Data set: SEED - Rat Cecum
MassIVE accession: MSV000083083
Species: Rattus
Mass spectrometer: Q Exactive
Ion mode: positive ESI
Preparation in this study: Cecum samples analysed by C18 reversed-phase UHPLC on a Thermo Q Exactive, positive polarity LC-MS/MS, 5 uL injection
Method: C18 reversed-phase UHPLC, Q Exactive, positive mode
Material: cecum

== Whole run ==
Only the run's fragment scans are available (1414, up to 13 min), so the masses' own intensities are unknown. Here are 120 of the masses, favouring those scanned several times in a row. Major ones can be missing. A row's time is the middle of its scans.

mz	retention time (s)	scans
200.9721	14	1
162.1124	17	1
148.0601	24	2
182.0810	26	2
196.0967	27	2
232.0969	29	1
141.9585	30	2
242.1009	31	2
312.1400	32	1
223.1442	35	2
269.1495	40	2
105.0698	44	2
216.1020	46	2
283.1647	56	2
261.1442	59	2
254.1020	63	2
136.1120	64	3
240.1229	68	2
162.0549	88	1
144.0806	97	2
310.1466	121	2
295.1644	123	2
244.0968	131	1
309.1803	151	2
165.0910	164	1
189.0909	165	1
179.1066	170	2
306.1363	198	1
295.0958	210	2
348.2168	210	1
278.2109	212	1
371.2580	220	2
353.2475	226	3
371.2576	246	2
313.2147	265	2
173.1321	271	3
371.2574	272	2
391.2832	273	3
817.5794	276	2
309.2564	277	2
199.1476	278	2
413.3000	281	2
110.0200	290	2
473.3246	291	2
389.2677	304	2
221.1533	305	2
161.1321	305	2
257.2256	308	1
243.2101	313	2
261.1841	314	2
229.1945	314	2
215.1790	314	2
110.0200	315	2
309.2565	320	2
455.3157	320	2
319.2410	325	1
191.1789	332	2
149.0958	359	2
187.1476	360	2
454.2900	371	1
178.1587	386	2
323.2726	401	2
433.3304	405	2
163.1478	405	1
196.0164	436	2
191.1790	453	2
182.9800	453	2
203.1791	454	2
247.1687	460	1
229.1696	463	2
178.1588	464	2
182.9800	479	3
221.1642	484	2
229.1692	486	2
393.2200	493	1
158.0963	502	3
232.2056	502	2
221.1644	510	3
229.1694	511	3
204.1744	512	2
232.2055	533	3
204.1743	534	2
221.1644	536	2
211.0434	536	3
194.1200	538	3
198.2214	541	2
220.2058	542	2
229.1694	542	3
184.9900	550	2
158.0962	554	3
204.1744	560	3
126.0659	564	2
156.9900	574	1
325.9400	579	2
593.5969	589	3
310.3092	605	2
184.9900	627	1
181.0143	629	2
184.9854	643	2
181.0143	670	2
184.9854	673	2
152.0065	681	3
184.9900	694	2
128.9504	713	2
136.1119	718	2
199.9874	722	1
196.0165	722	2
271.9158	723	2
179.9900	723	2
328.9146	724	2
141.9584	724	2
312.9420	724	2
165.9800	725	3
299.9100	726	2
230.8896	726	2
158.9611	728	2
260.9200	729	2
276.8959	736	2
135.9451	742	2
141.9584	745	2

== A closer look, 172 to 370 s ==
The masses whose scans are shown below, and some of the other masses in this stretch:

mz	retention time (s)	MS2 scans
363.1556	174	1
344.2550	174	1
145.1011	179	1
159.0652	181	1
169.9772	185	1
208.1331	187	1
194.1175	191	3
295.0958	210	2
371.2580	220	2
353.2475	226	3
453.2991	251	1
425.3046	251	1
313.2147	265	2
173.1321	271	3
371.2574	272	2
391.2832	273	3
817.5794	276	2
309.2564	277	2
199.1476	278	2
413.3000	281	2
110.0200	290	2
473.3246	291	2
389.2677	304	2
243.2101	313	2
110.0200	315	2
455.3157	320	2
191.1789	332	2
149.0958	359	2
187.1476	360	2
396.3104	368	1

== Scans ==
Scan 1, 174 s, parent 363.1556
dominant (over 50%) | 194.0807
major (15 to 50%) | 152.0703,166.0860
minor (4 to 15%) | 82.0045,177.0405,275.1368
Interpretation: Ion formula probably C18H23N2O6+.
Peaks: m/z 152.0703 C8H10NO2+ | m/z 166.0860 C9H12NO2+ | m/z 194.0807 C10H12NO3+

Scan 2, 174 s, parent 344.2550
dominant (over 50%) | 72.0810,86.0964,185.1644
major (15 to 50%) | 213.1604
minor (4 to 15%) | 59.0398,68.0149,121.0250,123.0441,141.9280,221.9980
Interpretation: Ion C17H34N3O4+, likely [M+H]+ of C17H33N3O4; structure open.
Peaks: m/z 72.0810 C4H10N+ | m/z 86.0964 C5H12N+ | m/z 121.0250 C2H5N2O4+ | m/z 123.0441 C7H7O2+ | m/z 185.1644 C10H21N2O+
Structure candidates for C17H33N3O4 [M+H]+, most likely first: Val-Ile-Ile, CCC(C)C(NC(=O)C(NC(=O)C(N)C(C)C)C(C)CC)C(=O)O: 0.06 | Val-Ile-Leu, CCC(C)C(NC(=O)C(N)C(C)C)C(=O)NC(CC(C)C)C(=O)O: 0.04 | Val-Leu-Ile, CCC(C)C(NC(=O)C(CC(C)C)NC(=O)C(N)C(C)C)C(=O)O: 0.03 | not listed: 0.87

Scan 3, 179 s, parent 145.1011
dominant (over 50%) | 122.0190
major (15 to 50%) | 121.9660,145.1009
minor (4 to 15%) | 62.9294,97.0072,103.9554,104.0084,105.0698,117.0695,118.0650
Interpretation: Ion formula probably C11H13+. Possibly formed in the source. Much of the strong signal is not assigned to this ion.

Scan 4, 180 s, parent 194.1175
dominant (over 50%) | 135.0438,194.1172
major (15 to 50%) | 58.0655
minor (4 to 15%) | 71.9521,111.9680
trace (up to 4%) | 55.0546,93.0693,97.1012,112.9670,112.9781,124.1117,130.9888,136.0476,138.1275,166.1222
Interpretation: Ion C11H16NO2+, likely [M]+ of C11H16NO2; structure open.
Peaks: m/z 58.0655 C3H8N+ | m/z 135.0438 C8H7O2+ (C3H9N lost) | m/z 138.1275 C9H16N+ (C2O2 lost) | m/z 166.1222 C10H16NO+ (CO lost) | m/z 194.1172 precursor
Structure candidates for C11H16NO2 [M]+, most likely first: (4-carboxyphenyl)methyl-trimethylazanium, C[N+](C)(C)Cc1ccc(C(=O)O)cc1: 0.48 | (3-carboxyphenyl)methyl-trimethylazanium, C[N+](C)(C)Cc1cccc(C(=O)O)c1: 0.03 | not listed: 0.49

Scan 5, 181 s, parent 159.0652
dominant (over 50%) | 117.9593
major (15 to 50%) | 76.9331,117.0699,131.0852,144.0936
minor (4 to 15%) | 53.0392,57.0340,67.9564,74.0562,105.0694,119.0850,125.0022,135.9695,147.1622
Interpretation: Ion formula probably C7H11O4+. A better scan would help confirm this.

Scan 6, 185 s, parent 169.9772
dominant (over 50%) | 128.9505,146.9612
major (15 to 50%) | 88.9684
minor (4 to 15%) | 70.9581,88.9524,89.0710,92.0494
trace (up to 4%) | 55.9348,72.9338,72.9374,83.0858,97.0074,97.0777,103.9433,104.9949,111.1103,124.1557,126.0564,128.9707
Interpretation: Likely inorganic or metal-containing ion.

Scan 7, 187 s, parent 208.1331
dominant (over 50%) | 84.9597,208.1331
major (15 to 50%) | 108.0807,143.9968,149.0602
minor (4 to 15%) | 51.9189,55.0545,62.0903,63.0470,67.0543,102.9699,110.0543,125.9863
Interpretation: Composition C12H18NO2+; not identified further. A better scan would help confirm this. Much of the strong signal is not assigned to this ion.

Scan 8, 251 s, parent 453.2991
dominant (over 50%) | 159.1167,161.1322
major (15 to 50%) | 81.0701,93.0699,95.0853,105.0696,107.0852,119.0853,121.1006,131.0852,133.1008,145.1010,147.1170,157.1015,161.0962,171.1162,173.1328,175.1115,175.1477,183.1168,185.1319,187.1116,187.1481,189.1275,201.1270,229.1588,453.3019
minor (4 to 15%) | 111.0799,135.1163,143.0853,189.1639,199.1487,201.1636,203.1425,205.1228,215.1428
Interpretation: Composition C29H41O4+; not identified further.
Peaks: m/z 81.0701 C6H9+ | m/z 93.0699 C7H9+ | m/z 95.0853 C7H11+ | m/z 105.0696 C8H9+ | m/z 107.0852 C8H11+ | m/z 111.0799 C7H11O+ | m/z 119.0853 C9H11+ | m/z 121.1006 C9H13+ | m/z 131.0852 C10H11+ | m/z 133.1008 C10H13+ | m/z 135.1163 C10H15+ | m/z 143.0853 C11H11+ | m/z 145.1010 C11H13+ | m/z 147.1170 C11H15+ | m/z 157.1015 C12H13+ | m/z 159.1167 C12H15+ | m/z 161.0962 C11H13O+ | m/z 161.1322 C12H17+ | m/z 171.1162 C13H15+ | m/z 173.1328 C13H17+ | m/z 175.1115 C12H15O+ | m/z 175.1477 C13H19+ | m/z 183.1168 C14H15+ | m/z 185.1319 C14H17+ | m/z 187.1116 C13H15O+ | m/z 187.1481 C14H19+ | m/z 189.1275 C13H17O+ | m/z 189.1639 C14H21+ | m/z 199.1487 C15H19+ | m/z 201.1270 C14H17O+ | m/z 201.1636 C15H21+ | m/z 203.1425 C14H19O+ | m/z 205.1228 C13H17O2+ | m/z 215.1428 C15H19O+ | m/z 229.1588 C16H21O+ | m/z 453.3019 precursor

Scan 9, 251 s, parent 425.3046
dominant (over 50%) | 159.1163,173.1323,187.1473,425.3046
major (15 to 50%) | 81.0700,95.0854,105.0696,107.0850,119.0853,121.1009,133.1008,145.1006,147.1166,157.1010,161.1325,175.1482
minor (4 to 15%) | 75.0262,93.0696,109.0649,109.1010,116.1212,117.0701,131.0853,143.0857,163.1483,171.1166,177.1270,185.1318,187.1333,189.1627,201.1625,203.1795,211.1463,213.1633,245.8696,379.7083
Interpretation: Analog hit: 3-Hydroxy-11-ursen-28,13-olide | CC1CCC23CCC4(C)C5(C)CCC6C(C)(C)C(O)CCC6(C)C5C=CC4(OC2=O)C3C1C | [M+H]+ | delta -30.0470 | -C2H6. Formula C28H40O3, [M+H]+. The link is tentative.
Peaks: m/z 81.0700 C6H9+ | m/z 93.0696 C7H9+ | m/z 95.0854 C7H11+ | m/z 105.0696 C8H9+ | m/z 107.0850 C8H11+ | m/z 109.1010 C8H13+ | m/z 117.0701 C9H9+ | m/z 119.0853 C9H11+ | m/z 121.1009 C9H13+ | m/z 131.0853 C10H11+ | m/z 133.1008 C10H13+ | m/z 143.0857 C11H11+ | m/z 145.1006 C11H13+ | m/z 147.1166 C11H15+ | m/z 157.1010 C12H13+ | m/z 159.1163 C12H15+ | m/z 161.1325 C12H17+ | m/z 163.1483 C12H19+ | m/z 171.1166 C13H15+ | m/z 173.1323 C13H17+ | m/z 175.1482 C13H19+ | m/z 177.1270 C12H17O+ | m/z 185.1318 C14H17+ | m/z 187.1473 C14H19+ | m/z 189.1627 C14H21+ | m/z 203.1795 C15H23+ | m/z 213.1633 C16H21+ | m/z 425.3046 precursor

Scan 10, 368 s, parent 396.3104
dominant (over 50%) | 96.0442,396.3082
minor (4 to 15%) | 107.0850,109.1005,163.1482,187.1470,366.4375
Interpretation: Ion formula probably C23H42NO4+.
Peaks: m/z 96.0442 C5H6NO+ | m/z 107.0850 C8H11+ | m/z 109.1005 C8H13+ | m/z 163.1482 C12H19+ | m/z 187.1470 C14H19+ | m/z 396.3082 precursor

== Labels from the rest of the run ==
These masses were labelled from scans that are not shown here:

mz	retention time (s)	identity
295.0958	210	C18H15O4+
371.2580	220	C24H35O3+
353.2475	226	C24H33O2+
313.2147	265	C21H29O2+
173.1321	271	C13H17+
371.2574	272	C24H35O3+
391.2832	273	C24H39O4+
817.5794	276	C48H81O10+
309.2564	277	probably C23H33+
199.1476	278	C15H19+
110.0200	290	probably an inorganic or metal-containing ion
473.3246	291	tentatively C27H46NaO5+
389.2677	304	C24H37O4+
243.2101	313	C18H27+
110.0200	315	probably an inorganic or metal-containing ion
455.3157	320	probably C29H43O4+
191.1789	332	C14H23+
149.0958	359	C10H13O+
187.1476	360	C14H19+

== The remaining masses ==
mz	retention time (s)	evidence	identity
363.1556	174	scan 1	tentatively C18H23N2O6+
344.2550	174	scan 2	probably C17H33N3O4 [M+H]+
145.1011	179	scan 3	tentatively C11H13+ (the spectrum may be mixed)
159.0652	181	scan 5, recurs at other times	tentatively C7H11O4+ (perhaps background, or a peak's tail)
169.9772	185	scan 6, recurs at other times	probably an inorganic or metal-containing ion (perhaps background, or a peak's tail)
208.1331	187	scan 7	probably C12H18NO2+ (the spectrum may be mixed)
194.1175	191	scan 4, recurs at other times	probably C11H16NO2 [M]+ (perhaps background, or a peak's tail)
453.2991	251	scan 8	C29H41O4+
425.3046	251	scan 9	probably C28H40O3 [M+H]+
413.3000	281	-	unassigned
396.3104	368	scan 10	tentatively C23H42NO4+